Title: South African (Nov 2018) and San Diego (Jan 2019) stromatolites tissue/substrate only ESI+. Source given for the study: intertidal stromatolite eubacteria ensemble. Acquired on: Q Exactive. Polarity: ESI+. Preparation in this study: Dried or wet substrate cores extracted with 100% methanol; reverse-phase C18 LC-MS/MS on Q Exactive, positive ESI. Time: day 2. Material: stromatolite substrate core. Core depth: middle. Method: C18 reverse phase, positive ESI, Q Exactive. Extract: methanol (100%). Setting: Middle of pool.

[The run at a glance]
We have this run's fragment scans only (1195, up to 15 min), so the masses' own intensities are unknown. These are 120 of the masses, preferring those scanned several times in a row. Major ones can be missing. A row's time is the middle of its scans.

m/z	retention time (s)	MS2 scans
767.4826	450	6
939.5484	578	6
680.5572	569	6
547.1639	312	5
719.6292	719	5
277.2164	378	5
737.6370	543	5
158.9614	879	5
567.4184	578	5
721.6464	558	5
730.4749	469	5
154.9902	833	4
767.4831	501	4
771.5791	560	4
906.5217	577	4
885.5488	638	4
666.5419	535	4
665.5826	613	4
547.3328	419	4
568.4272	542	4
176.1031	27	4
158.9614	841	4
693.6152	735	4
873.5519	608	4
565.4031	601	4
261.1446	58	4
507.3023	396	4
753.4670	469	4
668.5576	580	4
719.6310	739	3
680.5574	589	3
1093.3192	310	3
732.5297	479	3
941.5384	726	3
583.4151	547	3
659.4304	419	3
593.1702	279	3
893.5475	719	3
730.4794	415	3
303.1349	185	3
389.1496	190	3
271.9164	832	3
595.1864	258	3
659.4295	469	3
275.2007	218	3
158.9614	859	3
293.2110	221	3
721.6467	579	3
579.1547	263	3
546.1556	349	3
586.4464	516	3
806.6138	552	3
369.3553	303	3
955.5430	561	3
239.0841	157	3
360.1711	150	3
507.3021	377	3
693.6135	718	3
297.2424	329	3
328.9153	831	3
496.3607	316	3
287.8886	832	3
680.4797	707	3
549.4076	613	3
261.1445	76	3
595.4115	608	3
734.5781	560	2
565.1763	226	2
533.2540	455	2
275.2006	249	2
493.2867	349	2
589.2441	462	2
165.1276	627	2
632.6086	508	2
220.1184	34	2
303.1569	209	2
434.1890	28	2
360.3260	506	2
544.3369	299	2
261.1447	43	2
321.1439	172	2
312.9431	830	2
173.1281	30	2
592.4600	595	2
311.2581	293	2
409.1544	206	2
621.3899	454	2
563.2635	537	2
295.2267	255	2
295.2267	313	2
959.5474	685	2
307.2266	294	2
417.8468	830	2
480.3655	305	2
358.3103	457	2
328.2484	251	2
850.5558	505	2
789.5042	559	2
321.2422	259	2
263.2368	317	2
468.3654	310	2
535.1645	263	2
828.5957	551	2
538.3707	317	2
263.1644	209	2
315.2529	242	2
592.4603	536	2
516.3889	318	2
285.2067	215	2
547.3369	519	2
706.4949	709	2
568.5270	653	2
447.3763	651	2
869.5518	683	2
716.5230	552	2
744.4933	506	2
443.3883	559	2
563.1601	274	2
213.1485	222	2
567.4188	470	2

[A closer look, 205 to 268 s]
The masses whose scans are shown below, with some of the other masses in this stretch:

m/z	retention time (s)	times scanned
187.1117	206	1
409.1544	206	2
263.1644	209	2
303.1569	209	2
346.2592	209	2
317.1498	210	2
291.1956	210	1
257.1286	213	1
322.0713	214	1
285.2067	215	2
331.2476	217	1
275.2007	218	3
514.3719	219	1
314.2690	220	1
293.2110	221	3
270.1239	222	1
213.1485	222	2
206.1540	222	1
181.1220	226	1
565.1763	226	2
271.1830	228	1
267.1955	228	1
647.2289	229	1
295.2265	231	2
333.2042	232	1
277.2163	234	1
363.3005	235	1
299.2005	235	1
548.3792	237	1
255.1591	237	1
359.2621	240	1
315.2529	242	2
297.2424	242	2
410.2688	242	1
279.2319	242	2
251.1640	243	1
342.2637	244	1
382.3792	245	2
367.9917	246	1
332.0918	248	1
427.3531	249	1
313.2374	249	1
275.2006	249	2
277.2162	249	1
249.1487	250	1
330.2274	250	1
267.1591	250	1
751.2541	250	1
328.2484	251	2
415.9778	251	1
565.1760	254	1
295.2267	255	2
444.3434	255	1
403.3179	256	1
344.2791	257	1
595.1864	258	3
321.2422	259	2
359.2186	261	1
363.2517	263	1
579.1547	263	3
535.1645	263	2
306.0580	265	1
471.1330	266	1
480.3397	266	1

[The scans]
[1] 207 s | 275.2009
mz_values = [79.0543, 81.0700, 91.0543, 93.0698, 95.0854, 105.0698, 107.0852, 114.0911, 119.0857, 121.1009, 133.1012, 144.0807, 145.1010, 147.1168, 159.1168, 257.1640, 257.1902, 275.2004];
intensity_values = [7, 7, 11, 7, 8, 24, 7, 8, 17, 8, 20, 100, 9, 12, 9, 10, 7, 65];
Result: Ion formula C18H27O2+; adduct and structure open. Possibly formed in the source.

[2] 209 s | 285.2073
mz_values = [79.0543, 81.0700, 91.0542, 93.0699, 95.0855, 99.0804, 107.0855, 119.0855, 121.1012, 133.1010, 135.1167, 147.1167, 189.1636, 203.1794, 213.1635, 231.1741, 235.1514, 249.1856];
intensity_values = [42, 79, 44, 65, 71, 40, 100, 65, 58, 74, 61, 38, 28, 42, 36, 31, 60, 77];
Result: Ion formula C16H29O4+; adduct and structure open. Confidence 1.00.
Peak assignments:
249.1856 C16H25O2+ (2 H2O lost)
231.1741 C16H23O+ (3 H2O lost)
213.1635 C16H21+
203.1794 C15H23+
189.1636 C14H21+
147.1167 C11H15+
135.1167 C10H15+ (C6H14O4 lost)
133.1010 C10H13+
121.1012 C9H13+ (C7H16O4 lost)
119.0855 C9H11+
107.0855 C8H11+ (C8H18O4 lost)
99.0804 C6H11O+ (C10H18O3 lost)
95.0855 C7H11+ (C9H18O4 lost)
93.0699 C7H9+ (C9H20O4 lost)
91.0542 C7H7+
81.0700 C6H9+
79.0543 C6H7+

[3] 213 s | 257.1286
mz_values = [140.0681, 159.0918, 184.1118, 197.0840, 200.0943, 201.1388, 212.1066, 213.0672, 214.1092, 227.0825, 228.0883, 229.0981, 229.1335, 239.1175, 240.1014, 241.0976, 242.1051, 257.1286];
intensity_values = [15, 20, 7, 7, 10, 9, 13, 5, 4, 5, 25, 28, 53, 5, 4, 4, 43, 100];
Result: Ion formula C15H17N2O2+; adduct and structure open. Possibly formed in the source. Confidence 1.00.
Peak assignments:
257.1286 C15H17N2O2+ (precursor)
242.1051 C14H14N2O2+•
241.0976 C14H13N2O2+ (CH4 lost)
240.1014 C15H14NO2+ (NH3 lost)
239.1175 C15H15N2O+ (H2O lost)
229.1335 C14H17N2O+ (CO lost)
229.0981 C13H13N2O2+ (C2H4 lost)
228.0883 C13H12N2O2+•
212.1066 C14H14NO+ (CH3NO lost)
201.1388 C13H17N2+ (C2O2 lost)
200.0943 C12H12N2O+•
197.0840 C13H11NO+•
184.1118 C13H14N+ (C2H3NO2 lost)
159.0918 C10H11N2+ (C5H6O2 lost)

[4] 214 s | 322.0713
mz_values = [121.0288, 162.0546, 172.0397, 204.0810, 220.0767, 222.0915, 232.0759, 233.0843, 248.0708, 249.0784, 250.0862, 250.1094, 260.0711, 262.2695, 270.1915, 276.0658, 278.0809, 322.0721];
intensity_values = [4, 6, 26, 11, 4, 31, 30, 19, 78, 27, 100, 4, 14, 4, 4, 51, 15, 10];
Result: Ion C18H12NO5+, likely [M+H]+ of C18H11NO5; structure open. Confidence 0.92.
Peak assignments:
322.0721 C18H12NO5+ (precursor)
278.0809 C17H12NO3+ (CO2 lost)
276.0658 C17H10NO3+ (CH2O2 lost)
260.0711 C17H10NO2+ (CH2O3 lost)
250.0862 C16H12NO2+ (C2O3 lost)
249.0784 C16H11NO2+•
248.0708 C16H10NO2+ (C2H2O3 lost)
233.0843 C16H11NO+•
232.0759 C16H10NO+ (C2H2O4 lost)
222.0915 C15H12NO+ (C3O4 lost)
204.0810 C15H10N+ (C3H2O5 lost)
172.0397 C10H6NO2+ (C8H6O3 lost)
121.0288 C7H5O2+

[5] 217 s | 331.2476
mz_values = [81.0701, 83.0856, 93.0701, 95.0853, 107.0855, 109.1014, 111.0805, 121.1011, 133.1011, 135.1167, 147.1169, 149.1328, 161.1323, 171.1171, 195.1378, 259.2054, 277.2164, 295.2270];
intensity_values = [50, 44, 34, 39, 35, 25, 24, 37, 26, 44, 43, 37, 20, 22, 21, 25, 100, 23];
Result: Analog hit: 13,14-dihydro Prostaglandin F1-alpha | CCCCCC(O)CCC1C(O)CC(O)C1CCCCCCC(=O)O | [M+H]+ | delta -28.0313 | -C2H4. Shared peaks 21, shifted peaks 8. Formula C18H34O5, [M+H]+. The formula is firmer than the structure.
Peak assignments:
295.2270 C18H31O3+ (2 H2O lost)
277.2164 C18H29O2+ (3 H2O lost)
259.2054 C18H27O+
171.1171 C13H15+
161.1323 C12H17+
149.1328 C11H17+
147.1169 C11H15+
135.1167 C10H15+
133.1011 C10H13+
121.1011 C9H13+
109.1014 C8H13+
107.0855 C8H11+
95.0853 C7H11+
93.0701 C7H9+
83.0856 C6H11+
81.0701 C6H9+

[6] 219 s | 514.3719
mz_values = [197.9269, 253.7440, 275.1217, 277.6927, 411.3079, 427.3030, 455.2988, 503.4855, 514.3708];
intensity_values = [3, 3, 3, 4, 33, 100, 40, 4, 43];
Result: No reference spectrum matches. Tentative formulas, best first: C26H53NNaO7+ 0.16. Mass differences fit C3H9N to 455.2988.

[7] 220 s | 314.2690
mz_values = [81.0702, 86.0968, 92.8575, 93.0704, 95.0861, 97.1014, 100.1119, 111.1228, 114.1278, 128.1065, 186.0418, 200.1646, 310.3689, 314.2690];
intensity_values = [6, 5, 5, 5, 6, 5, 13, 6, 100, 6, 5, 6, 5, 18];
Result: Ion formula C18H36NO3+; adduct and structure open. Confidence 0.99.
Peak assignments:
314.2690 C18H36NO3+ (precursor)
200.1646 C11H22NO2+ (C7H14O lost)
128.1065 C7H14NO+ (C11H22O2 lost)
114.1278 C7H16N+
100.1119 C6H14N+
97.1014 C7H13+
95.0861 C7H11+
93.0704 C7H9+
86.0968 C5H12N+
81.0702 C6H9+

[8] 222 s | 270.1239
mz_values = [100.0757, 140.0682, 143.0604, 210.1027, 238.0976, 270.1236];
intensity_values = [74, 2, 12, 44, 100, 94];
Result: Ion C15H16N3O2+, likely [M+H]+ of C15H15N3O2; structure open. Confidence 0.76.
Peak assignments:
270.1236 C15H16N3O2+ (precursor)
238.0976 C14H12N3O+ (CH4O lost)
210.1027 C13H12N3+ (C2H4O2 lost)
143.0604 C9H7N2+ (C6H9NO2 lost)
100.0757 C5H10NO+ (C10H6N2O lost)

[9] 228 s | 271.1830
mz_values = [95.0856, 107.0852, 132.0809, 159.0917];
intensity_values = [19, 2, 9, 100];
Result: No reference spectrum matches. Formula: undetermined. Low-mass fragments fit 95.0856 C7H11+.

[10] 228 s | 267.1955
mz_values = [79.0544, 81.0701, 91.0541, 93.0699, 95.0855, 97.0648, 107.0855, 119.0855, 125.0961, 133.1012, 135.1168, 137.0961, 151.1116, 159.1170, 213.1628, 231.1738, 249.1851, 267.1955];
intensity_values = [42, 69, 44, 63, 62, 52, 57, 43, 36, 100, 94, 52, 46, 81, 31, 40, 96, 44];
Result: Ion formula C16H27O3+; adduct and structure open. Confidence 1.00.
Peak assignments:
267.1955 C16H27O3+ (precursor)
249.1851 C16H25O2+ (H2O lost)
231.1738 C16H23O+ (2 H2O lost)
213.1628 C16H21+ (3 H2O lost)
151.1116 C10H15O+ (C6H12O2 lost)
137.0961 C9H13O+ (C7H14O2 lost)
135.1168 C10H15+ (C6H12O3 lost)
133.1012 C10H13+ (C6H14O3 lost)
125.0961 C8H13O+ (C8H14O2 lost)
119.0855 C9H11+ (C7H16O3 lost)
107.0855 C8H11+ (C8H16O3 lost)
97.0648 C6H9O+ (C10H18O2 lost)
95.0855 C7H11+ (C9H16O3 lost)
93.0699 C7H9+ (C9H18O3 lost)
91.0541 C7H7+ (C9H20O3 lost)
81.0701 C6H9+ (C10H18O3 lost)
79.0544 C6H7+ (C10H20O3 lost)

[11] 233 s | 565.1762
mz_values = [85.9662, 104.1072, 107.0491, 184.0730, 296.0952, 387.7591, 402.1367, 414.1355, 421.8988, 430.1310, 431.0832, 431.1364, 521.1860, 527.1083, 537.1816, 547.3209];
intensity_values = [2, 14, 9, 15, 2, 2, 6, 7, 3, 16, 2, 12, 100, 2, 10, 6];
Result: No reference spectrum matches. Formula: undetermined. Mass differences fit CO2 to 521.1860. Low-mass fragments fit 107.0491 C7H7O+, 104.1072 C5H14NO+.

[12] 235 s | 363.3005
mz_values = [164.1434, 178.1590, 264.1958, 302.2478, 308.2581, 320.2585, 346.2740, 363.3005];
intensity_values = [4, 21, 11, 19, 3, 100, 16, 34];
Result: Ion formula probably C22H39N2O2+. Confidence 0.81.
Peak assignments:
363.3005 C22H39N2O2+ (precursor)
346.2740 C22H36NO2+ (NH3 lost)
320.2585 C20H34NO2+ (C2H5N lost)
302.2478 C20H32NO+ (C2H7NO lost)
264.1958 C16H26NO2+ (C6H13N lost)
178.1590 C12H20N+ (C10H19NO2 lost)

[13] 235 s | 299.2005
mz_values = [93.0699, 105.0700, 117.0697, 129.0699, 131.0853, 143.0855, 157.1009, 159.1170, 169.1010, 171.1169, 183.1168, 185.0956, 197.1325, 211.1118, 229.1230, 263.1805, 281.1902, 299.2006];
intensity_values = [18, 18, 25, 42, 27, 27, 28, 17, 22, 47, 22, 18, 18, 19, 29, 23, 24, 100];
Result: Ion formula C20H27O2+; adduct and structure open. Confidence 1.00.
Peak assignments:
299.2006 C20H27O2+ (precursor)
281.1902 C20H25O+ (H2O lost)
229.1230 C15H17O2+ (C5H10 lost)
211.1118 C15H15O+ (C5H12O lost)
197.1325 C15H17+ (C5H10O2 lost)
185.0956 C13H13O+ (C7H14O lost)
183.1168 C14H15+ (C6H12O2 lost)
171.1169 C13H15+ (C7H12O2 lost)
169.1010 C13H13+ (C7H14O2 lost)
159.1170 C12H15+ (C8H12O2 lost)
157.1009 C12H13+ (C8H14O2 lost)
143.0855 C11H11+ (C9H16O2 lost)
131.0853 C10H11+ (C10H16O2 lost)
129.0699 C10H9+ (C10H18O2 lost)
117.0697 C9H9+ (C11H18O2 lost)
105.0700 C8H9+ (C12H18O2 lost)
93.0699 C7H9+

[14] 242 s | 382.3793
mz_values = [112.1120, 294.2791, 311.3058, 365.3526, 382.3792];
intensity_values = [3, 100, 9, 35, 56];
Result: Ion C23H48N3O+, likely [M+H]+ of C23H47N3O; structure open. Confidence 0.99.
Peak assignments:
382.3792 C23H48N3O+ (precursor)
365.3526 C23H45N2O+ (NH3 lost)
311.3058 C19H39N2O+ (C4H9N lost)
294.2791 C19H36NO+ (C4H12N2 lost)

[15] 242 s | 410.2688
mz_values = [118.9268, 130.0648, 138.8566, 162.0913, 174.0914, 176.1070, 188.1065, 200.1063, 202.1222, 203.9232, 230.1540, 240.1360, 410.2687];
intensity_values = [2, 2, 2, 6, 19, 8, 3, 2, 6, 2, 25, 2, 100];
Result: Ion formula probably C26H36NO3+. Confidence 0.74.
Peak assignments:
410.2687 C26H36NO3+ (precursor)
230.1540 C15H20NO+ (C11H16O2 lost)
202.1222 C13H16NO+
200.1063 C13H14NO+
188.1065 C12H14NO+
176.1070 C11H14NO+
174.0914 C11H12NO+
162.0913 C10H12NO+
130.0648 C9H8N+
Candidates for C26H35NO3 [M+H]+, with the chance of each:
CCOc1cncc(C2=CCC3C4CCC5COC(=O)CCC5(C)C4CCC23C)c1 0.05
COC(=O)C1(C)CCC=C2C1CCC(C)C2(C)Cc1c(C)[nH]c2ccc(OC)cc12 0.05
COc1ccccc1C1(CCN(Cc2ccccc2)C(C)=O)CCOC(C(C)C)C1 0.03
none of these 0.87

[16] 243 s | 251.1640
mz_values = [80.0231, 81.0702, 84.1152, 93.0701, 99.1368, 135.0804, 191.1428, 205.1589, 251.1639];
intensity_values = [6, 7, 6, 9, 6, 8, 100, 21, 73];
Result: Ion formula C15H23O3+; adduct and structure open. Confidence 1.00.
Peak assignments:
251.1639 C15H23O3+ (precursor)
205.1589 C14H21O+ (CH2O2 lost)
191.1428 C13H19O+ (C2H4O2 lost)
135.0804 C9H11O+ (C6H12O2 lost)
93.0701 C7H9+ (C8H14O3 lost)
81.0702 C6H9+ (C9H14O3 lost)

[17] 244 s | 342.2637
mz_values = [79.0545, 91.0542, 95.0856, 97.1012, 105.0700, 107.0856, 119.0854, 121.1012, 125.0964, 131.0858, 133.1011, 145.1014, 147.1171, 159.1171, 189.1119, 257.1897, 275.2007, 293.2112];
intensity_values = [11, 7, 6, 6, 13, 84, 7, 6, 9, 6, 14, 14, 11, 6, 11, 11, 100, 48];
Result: Ion formula C19H36NO4+; adduct and structure open. Confidence 1.00.
Peak assignments:
293.2112 C18H29O3+
275.2007 C18H27O2+
257.1897 C18H25O+
189.1119 C9H17O4+ (C10H19N lost)
159.1171 C12H15+
147.1171 C11H15+
145.1014 C11H13+
133.1011 C10H13+
131.0858 C10H11+
125.0964 C8H13O+
121.1012 C9H13+
119.0854 C9H11+
107.0856 C8H11+
105.0700 C8H9+
97.1012 C7H13+
95.0856 C7H11+
91.0542 C7H7+
79.0545 C6H7+

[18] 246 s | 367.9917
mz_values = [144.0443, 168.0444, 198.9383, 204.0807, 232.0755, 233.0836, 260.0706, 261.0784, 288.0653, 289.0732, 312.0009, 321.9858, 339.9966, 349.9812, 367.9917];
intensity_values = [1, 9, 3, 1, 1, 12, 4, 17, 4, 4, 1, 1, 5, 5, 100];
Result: Ion C18H11BrNO3+, likely [M+H]+ of C18H10BrNO3; structure open. Confidence 1.00.
Peak assignments:
367.9917 C18H11BrNO3+ (precursor)
349.9812 C18H9BrNO2+ (H2O lost)
339.9966 C17H11BrNO2+ (CO lost)
321.9858 C17H9BrNO+ (CH2O2 lost)
312.0009 C16H11BrNO+ (C2O2 lost)
289.0732 C18H11NO3+•
288.0653 C18H10NO3+ (HBr lost)
261.0784 C17H11NO2+•
260.0706 C17H10NO2+ (CHBrO lost)
233.0836 C16H11NO+•
232.0755 C16H10NO+ (C2HBrO2 lost)
204.0807 C15H10N+ (C3HBrO3 lost)
198.9383 C7H4BrO2+ (C11H7NO lost)
168.0444 C11H6NO+ (C7H5BrO2 lost)
144.0443 C9H6NO+
Candidates for C18H10BrNO3 [M+H]+, with the chance of each:
3-[(6-bromo-4-oxochromen-3-yl)methylidene]-1H-indol-2-one, O=C1Nc2ccccc2C1=Cc1coc2ccc(Br)cc2c1=O 0.24
5-bromo-2-(3-hydroxyquinolin-2-yl)indene-1,3-dione, O=C1c2ccc(Br)cc2C(=O)C1c1nc2ccccc2cc1O 0.12
C.I. Disperse Yellow 64, O=C1c2ccccc2C(=O)C1c1nc2ccccc2c(Br)c1O 0.03
none of these 0.61

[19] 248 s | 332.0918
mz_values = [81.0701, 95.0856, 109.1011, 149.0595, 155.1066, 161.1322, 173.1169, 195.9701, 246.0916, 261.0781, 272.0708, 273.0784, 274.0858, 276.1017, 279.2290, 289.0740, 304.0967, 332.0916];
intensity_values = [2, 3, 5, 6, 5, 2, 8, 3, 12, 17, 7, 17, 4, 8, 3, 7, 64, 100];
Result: Ion formula C20H14NO4+; adduct and structure open. Confidence 1.00.
Peak assignments:
332.0916 C20H14NO4+ (precursor)
304.0967 C19H14NO3+ (CO lost)
289.0740 C18H11NO3+•
276.1017 C18H14NO2+ (C2O2 lost)
274.0858 C18H12NO2+ (C2H2O2 lost)
273.0784 C18H11NO2+•
272.0708 C18H10NO2+ (C2H4O2 lost)
261.0781 C17H11NO2+•
246.0916 C17H12NO+ (C3H2O3 lost)
Candidates, with the chance of each:
Sanguinarine, C[n+]1cc2c3c(ccc2c2ccc4cc5c(cc4c21)OCO5)OCO3 as [M]+ 0.12
COc1cccc2c1oc(=O)c1nc3c(cc12)COc1ccccc1-3 as [M+H]+ 0.05
Cc1c2ccc3c(c2c[n+]2ccc4cc5c(cc4c12)OCO5)OCO3 as [M]+ 0.05
COc1ccc(-c2oc3c(c2CC(=O)O)c(=O)[nH]c2ccccc23)cc1 as [M+H-H2O]+ 0.04
COc1ccc2c(c1)-c1nc3c(=O)oc4ccccc4c3cc1CO2 as [M+H]+ 0.04
none of these 0.70

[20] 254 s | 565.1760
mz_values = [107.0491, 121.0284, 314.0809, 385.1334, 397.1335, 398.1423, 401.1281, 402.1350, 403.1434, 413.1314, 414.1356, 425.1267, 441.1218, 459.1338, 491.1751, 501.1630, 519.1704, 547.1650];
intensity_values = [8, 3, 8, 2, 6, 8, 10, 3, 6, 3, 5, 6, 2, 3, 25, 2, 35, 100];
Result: Ion C36H25N2O5+, likely [M+H]+ of C36H24N2O5; structure open. Confidence 0.92.
Peak assignments:
547.1650 C36H23N2O4+ (H2O lost)
519.1704 C35H23N2O3+ (CH2O2 lost)
491.1751 C34H23N2O2+ (C2H2O3 lost)
425.1267 C29H17N2O2+ (C7H8O3 lost)
403.1434 C27H19N2O2+ (C9H6O3 lost)
401.1281 C27H17N2O2+ (C9H8O3 lost)
397.1335 C28H17N2O+ (C8H8O4 lost)
314.0809 C20H12NO3+
107.0491 C7H7O+
Candidates for C36H24N2O5 [M+H]+, with the chance of each:
O=C1C(=Cc2ccc(O)cc2)c2[nH]c3ccccc3c2C1=C1C(=O)C(O)(Cc2ccc(O)cc2)c2[nH]c3ccccc3c21 0.24
O=C1C(=Cc2ccc(O)cc2)c2[nH]c3ccccc3c2C1=C1C(=O)C(O)(C(O)c2ccccc2)c2[nH]c3ccccc3c21 (in silico) 0.06
none of these 0.70

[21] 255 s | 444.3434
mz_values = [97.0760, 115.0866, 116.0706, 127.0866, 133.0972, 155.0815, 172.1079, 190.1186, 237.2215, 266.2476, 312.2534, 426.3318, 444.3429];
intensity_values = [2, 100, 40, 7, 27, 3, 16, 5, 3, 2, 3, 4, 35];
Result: Ion C23H46N3O5+, likely [M+H]+ of C23H45N3O5; structure open. Confidence 0.96.
Peak assignments:
444.3429 C23H46N3O5+ (precursor)
426.3318 C23H44N3O4+ (H2O lost)
190.1186 C7H16N3O3+
172.1079 C7H14N3O2+
133.0972 C5H13N2O2+
127.0866 C6H11N2O+
116.0706 C5H10NO2+
115.0866 C5H11N2O+
Candidates for C23H45N3O5 [M+H]+, with the chance of each:
CCCCCCCCCCCCCC(O)CC(=O)NCC(=O)NC(CCCN)C(=O)O (in silico) 0.21
none of these 0.79

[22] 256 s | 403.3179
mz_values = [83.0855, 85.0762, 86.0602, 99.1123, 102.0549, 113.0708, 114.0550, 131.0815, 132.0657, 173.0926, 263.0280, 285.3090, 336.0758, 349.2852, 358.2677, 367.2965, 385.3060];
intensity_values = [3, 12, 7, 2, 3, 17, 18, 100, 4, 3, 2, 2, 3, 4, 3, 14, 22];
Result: Ion C21H43N2O5+, likely [M+H]+ of C21H42N2O5; structure open. Confidence 0.99.
Peak assignments:
385.3060 C21H41N2O4+ (H2O lost)
367.2965 C21H39N2O3+ (2 H2O lost)
349.2852 C21H37N2O2+ (3 H2O lost)
131.0815 C5H11N2O2+
114.0550 C5H8NO2+
113.0708 C5H9N2O+
86.0602 C4H8NO+
85.0762 C4H9N2+

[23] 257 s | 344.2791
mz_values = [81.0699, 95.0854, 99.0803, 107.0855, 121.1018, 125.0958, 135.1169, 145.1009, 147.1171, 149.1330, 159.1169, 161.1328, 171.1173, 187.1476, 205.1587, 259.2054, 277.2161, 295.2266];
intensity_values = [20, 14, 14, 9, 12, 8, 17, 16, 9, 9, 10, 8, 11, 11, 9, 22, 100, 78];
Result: Ion formula C19H38NO4+; adduct and structure open. Confidence 1.00.
Peak assignments:
295.2266 C18H31O3+
277.2161 C18H29O2+
259.2054 C18H27O+
187.1476 C14H19+
171.1173 C13H15+
161.1328 C12H17+
159.1169 C12H15+
149.1330 C11H17+
147.1171 C11H15+
145.1009 C11H13+
135.1169 C10H15+
125.0958 C8H13O+
121.1018 C9H13+
107.0855 C8H11+
99.0803 C6H11O+
95.0854 C7H11+
81.0699 C6H9+

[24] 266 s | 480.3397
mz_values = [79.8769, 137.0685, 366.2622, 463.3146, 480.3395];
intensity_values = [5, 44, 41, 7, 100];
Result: Ion formula probably C24H47N3NaO5+. Confidence 0.68.
Peak assignments:
480.3395 C24H47N3NaO5+ (precursor)
463.3146 C24H44N2NaO5+ (NH3 lost)
137.0685 C5H10N2NaO+

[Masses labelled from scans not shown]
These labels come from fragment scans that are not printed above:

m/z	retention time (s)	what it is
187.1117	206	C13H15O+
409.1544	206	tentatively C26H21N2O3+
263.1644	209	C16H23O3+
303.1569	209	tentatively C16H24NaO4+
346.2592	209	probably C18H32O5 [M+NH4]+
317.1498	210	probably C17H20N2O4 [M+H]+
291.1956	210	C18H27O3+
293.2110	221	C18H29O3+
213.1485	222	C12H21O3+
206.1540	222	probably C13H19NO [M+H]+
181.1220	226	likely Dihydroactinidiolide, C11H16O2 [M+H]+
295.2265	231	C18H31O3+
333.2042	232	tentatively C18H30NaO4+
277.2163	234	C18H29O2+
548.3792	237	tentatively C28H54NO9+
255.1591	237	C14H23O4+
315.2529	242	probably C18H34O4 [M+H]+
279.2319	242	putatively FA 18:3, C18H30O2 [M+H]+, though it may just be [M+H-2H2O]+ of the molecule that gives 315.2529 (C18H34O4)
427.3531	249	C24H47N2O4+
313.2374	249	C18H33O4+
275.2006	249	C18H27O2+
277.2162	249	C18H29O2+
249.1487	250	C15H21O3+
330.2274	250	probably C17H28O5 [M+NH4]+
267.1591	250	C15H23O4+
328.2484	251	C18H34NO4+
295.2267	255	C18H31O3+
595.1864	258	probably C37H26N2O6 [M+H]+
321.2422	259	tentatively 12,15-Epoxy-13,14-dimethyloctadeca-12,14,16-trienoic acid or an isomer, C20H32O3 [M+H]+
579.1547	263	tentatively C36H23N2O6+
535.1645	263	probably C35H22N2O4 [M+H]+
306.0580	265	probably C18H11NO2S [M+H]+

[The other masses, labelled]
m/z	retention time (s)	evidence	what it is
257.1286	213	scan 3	C15H17N2O2+
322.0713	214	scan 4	probably C18H11NO5 [M+H]+
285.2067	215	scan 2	C16H29O4+
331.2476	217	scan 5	probably C18H34O5 [M+H]+
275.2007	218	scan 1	probably C18H27O2+
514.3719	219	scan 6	unassigned
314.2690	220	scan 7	C18H36NO3+
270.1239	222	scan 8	probably C15H15N3O2 [M+H]+
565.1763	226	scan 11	unassigned
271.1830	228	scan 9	unassigned
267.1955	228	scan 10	C16H27O3+
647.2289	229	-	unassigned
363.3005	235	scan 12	tentatively C22H39N2O2+
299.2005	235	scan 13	C20H27O2+
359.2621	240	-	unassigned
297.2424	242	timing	probably [M+H-H2O]+ of the molecule that gives 315.2529 (C18H34O4)
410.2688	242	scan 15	tentatively C26H36NO3+
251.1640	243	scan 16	C15H23O3+
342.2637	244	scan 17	C19H36NO4+
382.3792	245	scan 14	probably C23H47N3O [M+H]+
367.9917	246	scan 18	probably C18H10BrNO3 [M+H]+
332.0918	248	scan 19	C20H14NO4+
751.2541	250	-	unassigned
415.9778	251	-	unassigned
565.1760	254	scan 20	probably C36H24N2O5 [M+H]+
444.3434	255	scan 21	probably C23H45N3O5 [M+H]+
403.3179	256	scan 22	probably C21H42N2O5 [M+H]+
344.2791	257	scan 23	C19H38NO4+
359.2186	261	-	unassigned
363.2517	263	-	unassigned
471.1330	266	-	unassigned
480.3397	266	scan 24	tentatively C24H47N3NaO5+

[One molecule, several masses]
- At 242 s, 2 masses probably come from one molecule, C18H34O4: 315.2529 [M+H]+ and 297.2424 [M+H-H2O]+.